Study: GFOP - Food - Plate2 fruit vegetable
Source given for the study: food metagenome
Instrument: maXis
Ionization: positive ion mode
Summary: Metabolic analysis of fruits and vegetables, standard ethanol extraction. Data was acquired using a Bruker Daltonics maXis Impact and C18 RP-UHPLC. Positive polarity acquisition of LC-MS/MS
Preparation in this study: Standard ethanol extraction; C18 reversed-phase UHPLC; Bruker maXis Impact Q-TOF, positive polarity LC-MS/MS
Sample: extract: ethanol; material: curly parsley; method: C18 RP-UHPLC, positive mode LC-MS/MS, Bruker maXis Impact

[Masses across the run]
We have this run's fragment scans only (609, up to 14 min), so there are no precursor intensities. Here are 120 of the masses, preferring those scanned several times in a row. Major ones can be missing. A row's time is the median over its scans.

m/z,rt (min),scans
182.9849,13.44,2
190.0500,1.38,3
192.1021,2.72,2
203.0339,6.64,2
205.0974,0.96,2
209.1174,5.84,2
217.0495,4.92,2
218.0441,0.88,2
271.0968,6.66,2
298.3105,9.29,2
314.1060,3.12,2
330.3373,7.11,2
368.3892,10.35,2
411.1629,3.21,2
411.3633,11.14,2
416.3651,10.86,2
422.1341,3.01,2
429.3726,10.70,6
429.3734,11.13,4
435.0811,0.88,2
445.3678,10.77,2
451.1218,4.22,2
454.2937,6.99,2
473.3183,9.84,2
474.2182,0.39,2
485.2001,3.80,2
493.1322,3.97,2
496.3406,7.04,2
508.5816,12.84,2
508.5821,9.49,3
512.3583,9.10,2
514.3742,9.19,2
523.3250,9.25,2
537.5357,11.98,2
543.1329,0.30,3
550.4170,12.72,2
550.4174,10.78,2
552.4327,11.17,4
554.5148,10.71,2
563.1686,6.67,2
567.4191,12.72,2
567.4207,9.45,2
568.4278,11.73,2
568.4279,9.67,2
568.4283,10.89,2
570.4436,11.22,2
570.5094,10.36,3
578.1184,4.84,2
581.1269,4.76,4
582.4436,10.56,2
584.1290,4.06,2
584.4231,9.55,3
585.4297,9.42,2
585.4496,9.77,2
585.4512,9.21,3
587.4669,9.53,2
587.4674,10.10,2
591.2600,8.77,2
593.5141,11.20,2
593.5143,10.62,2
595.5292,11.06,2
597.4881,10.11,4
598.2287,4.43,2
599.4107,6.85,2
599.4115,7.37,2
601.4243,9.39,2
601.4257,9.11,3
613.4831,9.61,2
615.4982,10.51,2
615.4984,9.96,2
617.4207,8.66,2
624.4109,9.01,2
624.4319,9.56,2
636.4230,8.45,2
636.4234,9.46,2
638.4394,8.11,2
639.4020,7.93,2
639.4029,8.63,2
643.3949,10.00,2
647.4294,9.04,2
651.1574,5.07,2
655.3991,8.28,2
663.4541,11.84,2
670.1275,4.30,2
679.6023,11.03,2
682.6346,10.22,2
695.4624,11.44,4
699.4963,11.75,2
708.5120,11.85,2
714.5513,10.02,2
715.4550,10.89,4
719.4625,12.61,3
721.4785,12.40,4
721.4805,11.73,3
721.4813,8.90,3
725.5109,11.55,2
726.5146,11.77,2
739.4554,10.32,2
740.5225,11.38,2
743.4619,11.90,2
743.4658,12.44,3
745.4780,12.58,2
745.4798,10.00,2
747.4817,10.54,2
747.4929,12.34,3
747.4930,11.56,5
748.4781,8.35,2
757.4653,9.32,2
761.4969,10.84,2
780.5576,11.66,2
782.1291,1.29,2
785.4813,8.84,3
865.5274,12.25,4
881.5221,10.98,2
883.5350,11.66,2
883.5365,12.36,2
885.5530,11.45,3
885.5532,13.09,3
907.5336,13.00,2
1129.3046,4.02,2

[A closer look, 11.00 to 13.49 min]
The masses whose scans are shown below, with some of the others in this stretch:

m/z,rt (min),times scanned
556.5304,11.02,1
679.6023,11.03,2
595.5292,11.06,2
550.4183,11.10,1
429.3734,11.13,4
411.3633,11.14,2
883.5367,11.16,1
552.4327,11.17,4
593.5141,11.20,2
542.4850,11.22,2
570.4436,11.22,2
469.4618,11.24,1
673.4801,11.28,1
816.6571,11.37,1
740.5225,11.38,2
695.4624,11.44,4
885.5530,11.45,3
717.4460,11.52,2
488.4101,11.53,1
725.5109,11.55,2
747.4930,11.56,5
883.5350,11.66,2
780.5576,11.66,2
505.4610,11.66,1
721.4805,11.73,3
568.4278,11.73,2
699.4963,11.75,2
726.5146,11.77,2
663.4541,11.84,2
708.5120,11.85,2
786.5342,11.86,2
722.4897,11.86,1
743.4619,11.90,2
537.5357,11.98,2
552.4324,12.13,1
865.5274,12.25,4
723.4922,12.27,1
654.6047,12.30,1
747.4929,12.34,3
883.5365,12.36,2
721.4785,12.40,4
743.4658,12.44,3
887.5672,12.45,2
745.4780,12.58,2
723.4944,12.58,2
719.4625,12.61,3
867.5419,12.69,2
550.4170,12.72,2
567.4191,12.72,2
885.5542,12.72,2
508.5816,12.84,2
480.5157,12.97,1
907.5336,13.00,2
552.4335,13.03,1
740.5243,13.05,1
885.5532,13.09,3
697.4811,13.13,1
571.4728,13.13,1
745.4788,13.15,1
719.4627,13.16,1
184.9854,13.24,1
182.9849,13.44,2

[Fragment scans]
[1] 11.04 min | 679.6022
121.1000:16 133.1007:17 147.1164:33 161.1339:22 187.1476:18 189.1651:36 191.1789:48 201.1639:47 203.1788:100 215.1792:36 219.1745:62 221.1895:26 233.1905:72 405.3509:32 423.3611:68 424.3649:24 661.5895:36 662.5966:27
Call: Best ion formula, uncertain: C46H79O3+. Confidence 0.69.
Peaks:
  662.5966 C46H78O2+•
  661.5895 C46H77O2+ (H2O lost)
  423.3611 C30H47O+
  405.3509 C30H45+
  233.1905 C16H25O+
  221.1895 C15H25O+
  219.1745 C15H23O+
  215.1792 C16H23+
  203.1788 C15H23+
  201.1639 C15H21+
  191.1789 C14H23+
  187.1476 C14H19+
  147.1164 C11H15+
  133.1007 C10H13+

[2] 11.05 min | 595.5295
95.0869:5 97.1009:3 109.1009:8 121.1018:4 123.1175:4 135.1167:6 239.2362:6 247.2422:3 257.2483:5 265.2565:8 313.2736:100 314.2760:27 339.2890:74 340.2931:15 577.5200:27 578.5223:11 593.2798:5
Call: Best ion formula, uncertain: C37H71O5+.
Peaks:
  577.5200 C37H69O4+ (H2O lost)
  339.2890 C21H39O3+
  313.2736 C19H37O3+
  257.2483 C16H33O2+
  239.2362 C16H31O+
  135.1167 C10H15+
  123.1175 C9H15+
  121.1018 C9H13+
  109.1009 C8H13+

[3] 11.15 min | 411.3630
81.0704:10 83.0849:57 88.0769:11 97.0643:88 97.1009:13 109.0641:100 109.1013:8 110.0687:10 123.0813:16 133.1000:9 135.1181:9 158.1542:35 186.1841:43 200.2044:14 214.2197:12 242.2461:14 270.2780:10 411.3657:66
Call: Ion C29H47O+, likely [M+H]+ of C29H46O; structure open. Confidence 0.77.
Structure candidates for C29H46O [M+H]+, most likely first:
  Stigmasta-4,22-dien-3-one, CCC(C=CC(C)C1CCC2C3CCC4=CC(=O)CCC4(C)C3CCC12C)C(C)C (51%)
  C=C(CCC(C)C1CCC2C3CCC4=CC(=O)CCC4(C)C3CCC12C)C(C)CC (4%)
  C=C(CCC(C)C1CCC2C3CCC4=CC(=O)CCC4(C)C3CCC12C)C(C)(C)C (3%)
  none of these (42%)
Peaks:
  411.3657 C29H47O+ (precursor)
  123.0813 C8H11O+
  109.1013 C8H13+
  109.0641 C7H9O+
  97.1009 C7H13+
  97.0643 C6H9O+
  83.0849 C6H11+
  81.0704 C6H9+

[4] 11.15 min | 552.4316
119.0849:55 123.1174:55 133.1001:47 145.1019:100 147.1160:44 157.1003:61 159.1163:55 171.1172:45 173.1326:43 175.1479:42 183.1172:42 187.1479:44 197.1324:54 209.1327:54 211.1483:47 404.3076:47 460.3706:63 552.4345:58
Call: Small ions: 173.1326 C13H17+, 171.1172 C13H15+, 159.1163 C12H15+, 147.1160 C11H15+, 145.1019 C11H13+, 123.1174 C9H15+, 119.0849 C9H11+.

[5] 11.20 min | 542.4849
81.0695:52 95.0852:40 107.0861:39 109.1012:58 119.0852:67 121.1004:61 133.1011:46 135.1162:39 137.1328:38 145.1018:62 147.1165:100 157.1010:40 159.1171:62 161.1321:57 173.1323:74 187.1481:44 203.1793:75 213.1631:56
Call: Small ions: 173.1323 C13H17+, 161.1321 C12H17+, 159.1171 C12H15+, 157.1010 C12H13+, 147.1165 C11H15+, 145.1018 C11H13+, 137.1328 C10H17+, 135.1162 C10H15+, 133.1011 C10H13+, 121.1004 C9H13+, 119.0852 C9H11+, 109.1012 C8H13+, 107.0861 C8H11+, 95.0852 C7H11+, 81.0695 C6H9+.

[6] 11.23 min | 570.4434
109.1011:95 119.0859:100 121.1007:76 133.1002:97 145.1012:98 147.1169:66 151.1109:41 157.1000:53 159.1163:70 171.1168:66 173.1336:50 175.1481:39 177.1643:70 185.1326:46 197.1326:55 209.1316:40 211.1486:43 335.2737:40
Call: Small ions: 171.1168 C13H15+, 159.1163 C12H15+, 147.1169 C11H15+, 145.1012 C11H13+, 121.1007 C9H13+, 119.0859 C9H11+, 109.1011 C8H13+.

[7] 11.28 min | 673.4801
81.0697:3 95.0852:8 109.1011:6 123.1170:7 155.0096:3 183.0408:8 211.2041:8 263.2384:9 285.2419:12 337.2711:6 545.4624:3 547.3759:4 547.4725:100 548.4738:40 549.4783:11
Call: Ion C37H70O8P+, likely [M+H]+ of C37H69O8P; structure open. Confidence 0.98. Likely class: Glycerophospholipids.
Structure candidates for C37H69O8P [M+H]+, most likely first:
  CCCCCC=CCC=CCCCCCCCC(=O)OC(COC(=O)CCCCCCCCCCCCC)COP(=O)(O)OCC (44%)
  CCCCCCC=CCCCCCCCC(=O)OCC(COP(=O)(O)OCC)OC(=O)CCCCCCCC=CCCCCCC (4%)
  none of these (52%)
Peaks:
  547.4725 C35H63O4+
  547.3759 C29H56O7P+
  285.2419 C17H33O3+
  183.0408 C5H12O5P+
  123.1170 C9H15+
  109.1011 C8H13+
  95.0852 C7H11+

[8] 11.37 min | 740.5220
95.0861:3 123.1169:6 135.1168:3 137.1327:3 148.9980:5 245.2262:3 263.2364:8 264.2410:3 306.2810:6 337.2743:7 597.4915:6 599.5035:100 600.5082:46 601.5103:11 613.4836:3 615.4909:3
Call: PE 36:4, C41H74NO8P, [M+H]+; phosphatidylethanolamine by its class-specific fragments.
Peaks:
  599.5035 C39H67O4+
  337.2743 C21H37O3+
  263.2364 C18H31O+
  123.1169 C9H15+

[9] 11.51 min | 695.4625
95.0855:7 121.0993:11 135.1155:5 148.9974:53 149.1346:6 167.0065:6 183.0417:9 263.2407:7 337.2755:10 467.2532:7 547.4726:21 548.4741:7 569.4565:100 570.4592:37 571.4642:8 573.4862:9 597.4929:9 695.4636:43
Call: Ion C37H69NaO8P+, likely [M+Na]+ of C37H69O8P; structure open. Confidence 0.92. Likely class: Glycerophospholipids.
Structure candidates for C37H69O8P [M+Na]+, most likely first:
  CCCCCC=CCC=CCCCCCCCC(=O)OC(COC(=O)CCCCCCCCCCCCC)COP(=O)(O)OCC (24%)
  CCCCCCC=CCCCCCCCC(=O)OCC(COP(=O)(O)OCC)OC(=O)CCCCCCCC=CCCCCCC (6%)
  CCCCCC=CCCCCCCCC(=O)OCC(COP(=O)(O)OCC)OC(=O)CCCCCCCC=CCCCCCCC (5%)
  CCCCCC=CCC=CCCCCCCCCCC(=O)OC(COC(=O)CCCCCCCCCCC)COP(=O)(O)OCC (4%)
  none of these (61%)
Peaks:
  573.4862 C35H66NaO4+
  547.4726 C35H63O4+
  467.2532 C23H41NaO6P+
  148.9974 C2H7NaO4P+
  95.0855 C7H11+

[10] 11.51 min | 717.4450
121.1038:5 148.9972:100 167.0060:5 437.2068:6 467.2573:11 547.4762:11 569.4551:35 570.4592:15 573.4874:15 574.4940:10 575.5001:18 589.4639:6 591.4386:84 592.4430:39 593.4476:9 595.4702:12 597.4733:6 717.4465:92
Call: Appears at about the same time as scan 9, and the two masses fit one molecule, C37H69O8P, as [M+Na]+ there and [M+2Na-H]+ here. Going by this scan only: Ion C39H67NaO8P+, likely [M+Na]+ of C39H67O8P; structure open. Confidence 0.90. Likely class: Glycerophospholipids.
Structure candidates for C39H67O8P [M+Na]+, most likely first:
  CCC=CCC=CCC=CCCCCCCCC(=O)OC(COC(=O)CCCCCCCC=CCC=CCCC)COP(=O)(O)OCC (26%)
  CCC=CCC=CCC=CCCCCCC(=O)OC(COC(=O)CCCCCCCC=CCC=CCCCCC)COP(=O)(O)OCC (11%)
  CCC=CCC=CCC=CCC=CCCCCCCC(=O)OC(COC(=O)CCCCCCCC=CCCCC)COP(=O)(O)OCC (8%)
  none of these (55%)
Peaks:
  717.4465 C39H67NaO8P+ (precursor)
  595.4702 C37H64NaO4+
  467.2573 C25H40O6P+
  148.9972 C2H7NaO4P+

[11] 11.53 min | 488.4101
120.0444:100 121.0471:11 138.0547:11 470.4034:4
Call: The ion is C31H54NO3+. Confidence 0.92. Likely class: Benzene and substituted derivatives.
Structure candidates for C31H53NO3 [M+H]+, most likely first:
  2-(tetracosanoylamino)benzoic acid, CCCCCCCCCCCCCCCCCCCCCCCC(=O)Nc1ccccc1C(=O)O (22%)
  ethyl 4-(docosanoylamino)benzoate, CCCCCCCCCCCCCCCCCCCCCC(=O)Nc1ccc(C(=O)OCC)cc1 (5%)
  ethyl 2-(docosanoylamino)benzoate, CCCCCCCCCCCCCCCCCCCCCC(=O)Nc1ccccc1C(=O)OCC (4%)
  none of these (69%)
Peaks:
  138.0547 C7H8NO2+
  120.0444 C7H6NO+

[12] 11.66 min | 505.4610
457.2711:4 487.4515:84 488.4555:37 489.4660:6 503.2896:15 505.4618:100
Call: Best ion formula, uncertain: C33H61O3+. Confidence 0.73.
Peaks:
  505.4618 C33H61O3+ (precursor)
  487.4515 C33H59O2+ (H2O lost)

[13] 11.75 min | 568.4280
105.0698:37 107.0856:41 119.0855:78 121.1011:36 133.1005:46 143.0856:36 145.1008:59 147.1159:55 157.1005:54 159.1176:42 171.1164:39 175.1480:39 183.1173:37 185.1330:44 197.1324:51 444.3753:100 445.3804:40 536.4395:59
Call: Small ions: 171.1164 C13H15+, 159.1176 C12H15+, 157.1005 C12H13+, 145.1008 C11H13+, 143.0856 C11H11+, 133.1005 C10H13+, 121.1011 C9H13+, 119.0855 C9H11+, 107.0856 C8H11+, 105.0698 C8H9+.

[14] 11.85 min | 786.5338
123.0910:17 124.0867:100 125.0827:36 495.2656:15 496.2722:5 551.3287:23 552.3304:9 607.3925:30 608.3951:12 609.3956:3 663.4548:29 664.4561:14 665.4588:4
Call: Small ions: 124.0867 C6H10N3+, 123.0910 C7H11N2+.

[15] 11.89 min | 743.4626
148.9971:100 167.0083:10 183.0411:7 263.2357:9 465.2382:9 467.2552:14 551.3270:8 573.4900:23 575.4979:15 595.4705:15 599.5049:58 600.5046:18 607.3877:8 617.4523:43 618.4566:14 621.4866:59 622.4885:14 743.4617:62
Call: Ranked ion formulas (unconfirmed): C41H69NaO8P+ 0.32.

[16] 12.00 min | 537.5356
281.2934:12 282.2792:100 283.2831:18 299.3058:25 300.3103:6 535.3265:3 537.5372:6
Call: [M+H]+ of C34H68N2O2; a weak lead is N-[2-(hexadecanoylamino)ethyl]hexadecanamide, CCCCCCCCCCCCCCCC(=O)NCCNC(=O)CCCCCCCCCCCCCCC or something close to it. Confidence 0.68.
Peaks:
  537.5372 C34H69N2O2+ (precursor)
  299.3058 C18H39N2O+
  282.2792 C18H36NO+

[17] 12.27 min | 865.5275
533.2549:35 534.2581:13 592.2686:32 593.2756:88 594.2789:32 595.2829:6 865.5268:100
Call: Best ion formula, uncertain: C55H69N4O5+. This ion alone may not settle the call. Confidence 0.76.
Peaks:
  865.5268 C55H69N4O5+ (precursor)
  593.2756 C35H37N4O5+
  592.2686 C35H36N4O5+•
  533.2549 C33H33N4O3+

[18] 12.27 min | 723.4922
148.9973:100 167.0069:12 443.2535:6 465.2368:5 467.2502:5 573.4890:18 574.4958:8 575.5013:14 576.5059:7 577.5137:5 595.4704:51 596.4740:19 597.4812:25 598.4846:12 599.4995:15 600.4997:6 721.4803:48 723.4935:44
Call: The ion is C41H72O8P+. A better scan would help confirm this.

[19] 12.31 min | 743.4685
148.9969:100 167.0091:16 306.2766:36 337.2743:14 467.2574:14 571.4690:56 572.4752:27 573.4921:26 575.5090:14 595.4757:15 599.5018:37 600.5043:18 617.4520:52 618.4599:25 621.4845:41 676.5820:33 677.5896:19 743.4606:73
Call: Unknown.

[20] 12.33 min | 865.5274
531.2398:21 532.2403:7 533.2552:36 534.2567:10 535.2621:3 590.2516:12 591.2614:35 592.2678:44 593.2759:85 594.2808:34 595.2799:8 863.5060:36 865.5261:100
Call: Best ion formula, uncertain: C55H69N4O5+. This ion alone may not settle the call. Confidence 0.79.
Peaks:
  865.5261 C55H69N4O5+ (precursor)
  593.2759 C35H37N4O5+
  592.2678 C35H36N4O5+•
  590.2516 C35H34N4O5+•
  533.2552 C33H33N4O3+
  531.2398 C33H31N4O3+

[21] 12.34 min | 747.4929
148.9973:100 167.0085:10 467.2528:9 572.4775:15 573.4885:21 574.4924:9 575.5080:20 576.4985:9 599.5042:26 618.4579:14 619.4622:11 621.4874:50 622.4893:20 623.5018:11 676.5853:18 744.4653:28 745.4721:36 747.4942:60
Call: Ion C41H73NaO8P+, likely [M+Na]+ of C41H73O8P; structure open. Confidence 0.87.
Peaks:
  747.4942 C41H73NaO8P+ (precursor)
  623.5018 C39H68NaO4+
  599.5042 C39H67O4+
  573.4885 C37H65O4+
  467.2528 C23H41NaO6P+
  167.0085 C2H9NaO5P+
  148.9973 C2H7NaO4P+

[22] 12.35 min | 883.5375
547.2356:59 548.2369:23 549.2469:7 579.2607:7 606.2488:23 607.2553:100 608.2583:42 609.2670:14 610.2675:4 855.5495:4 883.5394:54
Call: Ion C55H71N4O6+, likely [M+H]+ of C55H70N4O6; structure open. Confidence 0.80. Likely class: Tetrapyrroles and derivatives.
Structure candidates for C55H70N4O6 [M+H]+, most likely first:
  C=CC1=C(C)C2=NC1=CC1=NC(=C(CC)C1=CO)C=C1N=C3C(=C1C)C(=O)C(C(=O)OC)C3=C1NC(=C2)C(C)C1CCC(=O)OCC=C(C)CCCC(C)CCCC1(C)CCC1C(C)C (8%)
  C=Cc1c(C)c2cc3nc(c4c5[nH]c(cc6nc(cc1[nH]2)C(C=O)=C6CC)c(C)c5C(=O)C4C(=O)OC)C(CCC(=O)OCC=C(C)CCCC(C)CCCC(C)CCC=C(C)C)C3C (in silico) (3%)
  C=CC1=C(C)C2=NC1=CC1=NC(=CC3=NC4=C(C5=NC(=C2)C(C)C5CCC(=O)OCC=C(C)CCCC(C)CCCC(C)CCC=C(C)C)C(O)(C(=O)OC)C(=O)C4=C3C)C(CC)=C1C (in silico) (3%)
  none of these (86%)
Peaks:
  883.5394 C55H71N4O6+ (precursor)
  607.2553 C35H35N4O6+
  606.2488 C35H34N4O6+•
  579.2607 C34H35N4O5+
  549.2469 C33H33N4O4+
  547.2356 C33H31N4O4+

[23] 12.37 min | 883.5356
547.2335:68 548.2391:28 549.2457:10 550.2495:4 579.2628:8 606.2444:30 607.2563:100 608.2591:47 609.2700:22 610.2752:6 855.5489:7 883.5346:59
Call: Ion C55H71N4O6+, likely [M+H]+ of C55H70N4O6; structure open. Confidence 0.80. Likely class: Tetrapyrroles and derivatives.
Structure candidates for C55H70N4O6 [M+H]+, most likely first:
  C=CC1=C(C)C2=NC1=CC1=NC(=C(CC)C1=CO)C=C1N=C3C(=C1C)C(=O)C(C(=O)OC)C3=C1NC(=C2)C(C)C1CCC(=O)OCC=C(C)CCCC(C)CCCC1(C)CCC1C(C)C (8%)
  C=Cc1c(C)c2cc3nc(c4c5[nH]c(cc6nc(cc1[nH]2)C(C=O)=C6CC)c(C)c5C(=O)C4C(=O)OC)C(CCC(=O)OCC=C(C)CCCC(C)CCCC(C)CCC=C(C)C)C3C (in silico) (3%)
  C=CC1=C(C)C2=NC1=CC1=NC(=CC3=NC4=C(C5=NC(=C2)C(C)C5CCC(=O)OCC=C(C)CCCC(C)CCCC(C)CCC=C(C)C)C(O)(C(=O)OC)C(=O)C4=C3C)C(CC)=C1C (in silico) (3%)
  none of these (86%)
Peaks:
  883.5346 C55H71N4O6+ (precursor)
  609.2700 C35H37N4O6+
  607.2563 C35H35N4O6+
  606.2444 C35H34N4O6+•
  547.2335 C33H31N4O4+

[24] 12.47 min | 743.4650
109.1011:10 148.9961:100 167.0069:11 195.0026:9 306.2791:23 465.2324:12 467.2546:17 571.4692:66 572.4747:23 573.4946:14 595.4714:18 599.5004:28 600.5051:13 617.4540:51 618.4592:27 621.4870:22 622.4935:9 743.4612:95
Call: Small ions: 109.1011 C8H13+.

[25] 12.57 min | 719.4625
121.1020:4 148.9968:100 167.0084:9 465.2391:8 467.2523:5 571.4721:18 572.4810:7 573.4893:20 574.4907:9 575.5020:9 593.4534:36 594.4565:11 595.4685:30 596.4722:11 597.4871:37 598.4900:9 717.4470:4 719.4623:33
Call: Ion C39H69NaO8P+, likely [M+Na]+ of C39H69O8P; structure open. Confidence 0.92. Likely class: Glycerophospholipids.
Peaks:
  719.4623 C39H69NaO8P+ (precursor)
  597.4871 C37H66NaO4+
  595.4685 C37H64NaO4+
  573.4893 C37H65O4+
  467.2523 C23H41NaO6P+
  167.0084 C2H9NaO5P+
  148.9968 C2H7NaO4P+

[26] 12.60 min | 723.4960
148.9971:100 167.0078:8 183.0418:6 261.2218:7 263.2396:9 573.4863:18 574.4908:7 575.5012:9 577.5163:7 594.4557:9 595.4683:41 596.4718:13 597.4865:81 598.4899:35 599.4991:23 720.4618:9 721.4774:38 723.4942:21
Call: The ion is C41H72O8P+. This ion alone may not settle the call.

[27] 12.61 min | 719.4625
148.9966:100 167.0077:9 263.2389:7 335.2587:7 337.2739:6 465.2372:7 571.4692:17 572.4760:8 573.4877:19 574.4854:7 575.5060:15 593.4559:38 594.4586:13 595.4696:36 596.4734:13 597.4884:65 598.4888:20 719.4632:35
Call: Best ion formula, uncertain: C39H69NaO8P+. Confidence 0.68.
Peaks:
  719.4632 C39H69NaO8P+ (precursor)
  595.4696 C37H64NaO4+
  575.5060 C37H67O4+
  465.2372 C23H39NaO6P+
  337.2739 C21H37O3+
  335.2587 C21H35O3+
  167.0077 C2H9NaO5P+
  148.9966 C2H7NaO4P+

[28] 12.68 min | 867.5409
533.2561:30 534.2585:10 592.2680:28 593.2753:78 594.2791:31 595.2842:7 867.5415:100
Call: Best ion formula, uncertain: C55H71N4O5+. Confidence 0.65.
Peaks:
  867.5415 C55H71N4O5+ (precursor)
  593.2753 C35H37N4O5+
  592.2680 C35H36N4O5+•

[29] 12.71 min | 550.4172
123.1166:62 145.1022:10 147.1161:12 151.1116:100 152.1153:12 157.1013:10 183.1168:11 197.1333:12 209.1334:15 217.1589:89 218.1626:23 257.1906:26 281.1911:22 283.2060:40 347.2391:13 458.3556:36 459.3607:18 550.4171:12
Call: Small ions: 157.1013 C12H13+, 147.1161 C11H15+, 123.1166 C9H15+.

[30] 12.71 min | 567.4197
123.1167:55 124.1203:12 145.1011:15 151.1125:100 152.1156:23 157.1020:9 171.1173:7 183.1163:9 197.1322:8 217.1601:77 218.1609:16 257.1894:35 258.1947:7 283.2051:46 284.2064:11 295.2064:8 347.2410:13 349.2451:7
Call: Ion C40H55O2+, likely [M+H]+ of C40H54O2; structure open. Confidence 0.79. Likely class: Prenol lipids.
Structure candidates for C40H54O2 [M+H]+, most likely first:
  CC(C=CC=C(C)C=CC1=C(C)C(=O)CCC1(C)C)=CC=CC=C(C)C=CC=C(C)C=CC12OC1(C)CCCC2(C)C (4%)
  CC(C=CC=CC(C)=CC=CC(C)=C1C=C2C(C)(C)CCCC2(C)O1)=CC=CC(C)=C1C=C2C(C)(C)CCCC2(C)O1 (4%)
  CC(C=CC=CC(C)=CC=CC(C)=CC=C1C(C)=C(O)CCC1(C)C)=CC=CC(C)=CC=C1C(C)=C(O)CCC1(C)C (3%)
  none of these (89%)
Peaks:
  295.2064 C21H27O+
  283.2051 C20H27O+
  257.1894 C18H25O+
  197.1322 C15H17+
  183.1163 C14H15+
  171.1173 C13H15+
  157.1020 C12H13+
  151.1125 C10H15O+
  145.1011 C11H13+
  123.1167 C9H15+

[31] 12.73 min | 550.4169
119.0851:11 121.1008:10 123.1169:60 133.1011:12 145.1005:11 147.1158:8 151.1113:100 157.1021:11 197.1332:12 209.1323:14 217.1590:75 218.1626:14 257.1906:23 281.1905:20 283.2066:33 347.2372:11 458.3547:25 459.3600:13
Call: Small ions: 145.1005 C11H13+, 133.1011 C10H13+, 123.1169 C9H15+, 121.1008 C9H13+, 119.0851 C9H11+.

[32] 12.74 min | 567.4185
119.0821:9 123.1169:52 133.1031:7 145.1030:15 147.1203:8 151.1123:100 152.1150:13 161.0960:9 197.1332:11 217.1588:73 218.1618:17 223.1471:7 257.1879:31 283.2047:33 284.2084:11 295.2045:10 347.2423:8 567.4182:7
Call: Ion C40H55O2+, likely [M+H]+ of C40H54O2; structure open. Confidence 0.79. Likely class: Prenol lipids.
Structure candidates for C40H54O2 [M+H]+, most likely first:
  CC(C=CC=C(C)C=CC1=C(C)C(=O)CCC1(C)C)=CC=CC=C(C)C=CC=C(C)C=CC12OC1(C)CCCC2(C)C (4%)
  CC(C=CC=CC(C)=CC=CC(C)=C1C=C2C(C)(C)CCCC2(C)O1)=CC=CC(C)=C1C=C2C(C)(C)CCCC2(C)O1 (4%)
  CC(C=CC=CC(C)=CC=CC(C)=CC=C1C(C)=C(O)CCC1(C)C)=CC=CC(C)=CC=C1C(C)=C(O)CCC1(C)C (3%)
  none of these (89%)
Peaks:
  567.4182 C40H55O2+ (precursor)
  295.2045 C21H27O+
  283.2047 C20H27O+
  223.1471 C17H19+
  217.1588 C15H21O+
  197.1332 C15H17+
  161.0960 C11H13O+
  151.1123 C10H15O+
  123.1169 C9H15+

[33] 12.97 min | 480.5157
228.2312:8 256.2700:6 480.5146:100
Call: The ion is C32H66NO+. Confidence 0.95.
Structure candidates for C32H65NO [M+H]+, most likely first:
  N-octadecyltetradecanamide, CCCCCCCCCCCCCCCCCCNC(=O)CCCCCCCCCCCCC (17%)
  N-hexadecylhexadecanamide, CCCCCCCCCCCCCCCCNC(=O)CCCCCCCCCCCCCCC (6%)
  none of these (77%)
Peaks:
  480.5146 C32H66NO+ (precursor)
  228.2312 C14H30NO+

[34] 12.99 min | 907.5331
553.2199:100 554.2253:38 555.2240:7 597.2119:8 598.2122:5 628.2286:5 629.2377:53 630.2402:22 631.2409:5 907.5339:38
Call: Best ion formula, uncertain: C55H72N4NaO6+. Confidence 0.51.
Structure candidates for C55H72N4O6 [M+Na]+, most likely first:
  Pheophytin-b, C=Cc1c(C)c2cc3nc(c4c5[nH]c(cc6nc(cc1[nH]2)C(C=O)=C6CC)c(C)c5C(=O)C4C(=O)OC)C(CCC(=O)OCC=C(C)CCCC(C)CCCC(C)CCCC(C)C)C3C (12%)
  none of these (88%)
Peaks:
  907.5339 C55H72N4NaO6+ (precursor)
  597.2119 C34H30N4NaO5+
  553.2199 C33H30N4NaO3+

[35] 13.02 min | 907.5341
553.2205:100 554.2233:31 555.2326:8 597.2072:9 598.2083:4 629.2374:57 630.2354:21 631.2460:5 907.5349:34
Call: Best ion formula, uncertain: C55H72N4NaO6+. Confidence 0.51.
Structure candidates for C55H72N4O6 [M+Na]+, most likely first:
  Pheophytin-b, C=Cc1c(C)c2cc3nc(c4c5[nH]c(cc6nc(cc1[nH]2)C(C=O)=C6CC)c(C)c5C(=O)C4C(=O)OC)C(CCC(=O)OCC=C(C)CCCC(C)CCCC(C)CCCC(C)C)C3C (12%)
  none of these (88%)

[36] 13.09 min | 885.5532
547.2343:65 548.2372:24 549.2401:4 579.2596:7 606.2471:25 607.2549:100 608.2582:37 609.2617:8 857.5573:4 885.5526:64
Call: Ion C55H73N4O6+, likely [M+H]+ of C55H72N4O6; structure open. Confidence 0.90. Likely class: Tetrapyrroles and derivatives.
Peaks:
  885.5526 C55H73N4O6+ (precursor)
  857.5573 C54H73N4O5+ (CO lost)
  607.2549 C35H35N4O6+
  606.2471 C35H34N4O6+•
  579.2596 C34H35N4O5+
  547.2343 C33H31N4O4+

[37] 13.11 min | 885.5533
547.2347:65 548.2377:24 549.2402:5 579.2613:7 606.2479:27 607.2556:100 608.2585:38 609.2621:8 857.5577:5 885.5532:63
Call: Ion C55H73N4O6+, likely [M+H]+ of C55H72N4O6; structure open. Confidence 0.90. Likely class: Tetrapyrroles and derivatives.
Peaks:
  885.5532 C55H73N4O6+ (precursor)
  857.5577 C54H73N4O5+ (CO lost)
  607.2556 C35H35N4O6+
  606.2479 C35H34N4O6+•
  579.2613 C34H35N4O5+
  547.2347 C33H31N4O4+

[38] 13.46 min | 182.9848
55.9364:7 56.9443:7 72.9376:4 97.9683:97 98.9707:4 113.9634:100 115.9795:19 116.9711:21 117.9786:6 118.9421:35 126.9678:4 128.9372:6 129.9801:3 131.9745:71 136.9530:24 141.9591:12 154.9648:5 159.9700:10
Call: Reads as inorganic or metal-containing ion. Confidence 0.80.

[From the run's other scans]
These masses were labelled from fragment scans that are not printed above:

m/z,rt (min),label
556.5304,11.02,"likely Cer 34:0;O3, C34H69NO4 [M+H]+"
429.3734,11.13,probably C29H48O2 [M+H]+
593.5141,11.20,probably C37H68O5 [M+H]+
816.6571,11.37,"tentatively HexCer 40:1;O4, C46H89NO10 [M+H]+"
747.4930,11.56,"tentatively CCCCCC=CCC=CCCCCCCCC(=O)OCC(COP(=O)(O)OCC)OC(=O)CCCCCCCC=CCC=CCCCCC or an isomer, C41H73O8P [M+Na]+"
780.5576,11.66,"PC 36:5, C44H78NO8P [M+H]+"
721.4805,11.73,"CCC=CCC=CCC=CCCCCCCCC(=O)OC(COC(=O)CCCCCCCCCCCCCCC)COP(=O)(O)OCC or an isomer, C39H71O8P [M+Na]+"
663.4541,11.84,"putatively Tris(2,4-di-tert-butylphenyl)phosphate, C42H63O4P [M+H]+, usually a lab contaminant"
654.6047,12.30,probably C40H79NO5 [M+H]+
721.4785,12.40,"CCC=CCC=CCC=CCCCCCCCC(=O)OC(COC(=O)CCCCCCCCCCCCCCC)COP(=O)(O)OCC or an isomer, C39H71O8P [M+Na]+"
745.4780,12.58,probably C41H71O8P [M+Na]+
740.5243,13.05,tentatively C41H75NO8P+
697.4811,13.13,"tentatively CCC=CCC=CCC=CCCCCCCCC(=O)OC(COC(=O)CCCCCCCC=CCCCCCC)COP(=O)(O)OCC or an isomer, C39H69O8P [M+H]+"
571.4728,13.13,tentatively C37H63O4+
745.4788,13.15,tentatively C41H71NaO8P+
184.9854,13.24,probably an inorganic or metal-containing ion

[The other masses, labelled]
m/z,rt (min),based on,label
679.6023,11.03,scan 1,tentatively C46H79O3+
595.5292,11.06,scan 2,tentatively C37H71O5+
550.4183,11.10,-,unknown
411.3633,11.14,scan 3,probably C29H46O [M+H]+
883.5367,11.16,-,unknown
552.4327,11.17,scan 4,unknown
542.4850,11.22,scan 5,unknown
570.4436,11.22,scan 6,unknown
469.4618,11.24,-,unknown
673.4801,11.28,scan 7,probably C37H69O8P [M+H]+
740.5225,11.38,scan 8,"PE 36:4, C41H74NO8P [M+H]+"
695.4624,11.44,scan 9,probably C37H69O8P [M+Na]+
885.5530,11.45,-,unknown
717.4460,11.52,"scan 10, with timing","probably C39H67O8P [M+Na]+, though it may just be [M+2Na-H]+ of the molecule that gives 695.4624 (C37H69O8P)"
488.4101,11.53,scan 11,C31H54NO3+
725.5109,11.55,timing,probably [M+H]+ of the molecule that gives 747.4930 (C41H73O8P)
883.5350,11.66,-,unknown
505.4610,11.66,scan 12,tentatively C33H61O3+
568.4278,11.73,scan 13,unknown
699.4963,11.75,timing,probably [M+H]+ of the molecule that gives 721.4805 (C39H71O8P)
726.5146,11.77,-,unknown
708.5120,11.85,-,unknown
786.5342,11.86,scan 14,unknown
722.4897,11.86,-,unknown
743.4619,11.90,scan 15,unknown
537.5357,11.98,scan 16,"tentatively N-[2-(hexadecanoylamino)ethyl]hexadecanamide or an isomer, C34H68N2O2 [M+H]+, usually a lab contaminant"
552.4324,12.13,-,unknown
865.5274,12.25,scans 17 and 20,tentatively C55H69N4O5+
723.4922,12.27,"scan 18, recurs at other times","probably C41H72O8P+ (perhaps background, or a peak's tail)"
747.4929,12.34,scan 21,probably C41H73O8P [M+Na]+
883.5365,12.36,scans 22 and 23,probably C55H70N4O6 [M+H]+
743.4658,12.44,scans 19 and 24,unknown
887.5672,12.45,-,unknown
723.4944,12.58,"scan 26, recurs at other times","probably C41H72O8P+ (perhaps background, or a peak's tail)"
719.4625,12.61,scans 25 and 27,probably C39H69O8P [M+Na]+
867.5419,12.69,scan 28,tentatively C55H71N4O5+
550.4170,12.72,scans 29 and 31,unknown
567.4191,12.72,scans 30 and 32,probably C40H54O2 [M+H]+
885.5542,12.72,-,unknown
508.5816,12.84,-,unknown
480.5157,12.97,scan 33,C32H66NO+
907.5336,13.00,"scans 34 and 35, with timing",probably [M+Na]+ of the molecule that gives 885.5532 (C55H72N4O6)
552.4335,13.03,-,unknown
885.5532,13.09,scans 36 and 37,probably C55H72N4O6 [M+H]+
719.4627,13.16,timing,probably [M+Na]+ of the molecule that gives 697.4811 (C39H69O8P)
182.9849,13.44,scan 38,probably an inorganic or metal-containing ion

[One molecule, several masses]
- At 11.56 min, 2 masses probably come from one molecule, tentatively CCCCCC=CCC=CCCCCCCCC(=O)OCC(COP(=O)(O)OCC)OC(=O)CCCCCCCC=CCC=CCCCCC or an isomer (C41H73O8P): 747.4930 [M+Na]+ and 725.5109 [M+H]+.
- At 11.73 min, 2 masses probably come from one molecule, CCC=CCC=CCC=CCCCCCCCC(=O)OC(COC(=O)CCCCCCCCCCCCCCC)COP(=O)(O)OCC or an isomer (C39H71O8P): 721.4805 [M+Na]+ and 699.4963 [M+H]+.
- At 13.09 min, 2 masses probably come from one molecule, C55H72N4O6: 885.5532 [M+H]+ and 907.5336 [M+Na]+.
- At 13.13 min, 2 masses probably come from one molecule, tentatively CCC=CCC=CCC=CCCCCCCCC(=O)OC(COC(=O)CCCCCCCC=CCCCCCC)COP(=O)(O)OCC or an isomer (C39H69O8P): 697.4811 [M+H]+ and 719.4627 [M+Na]+.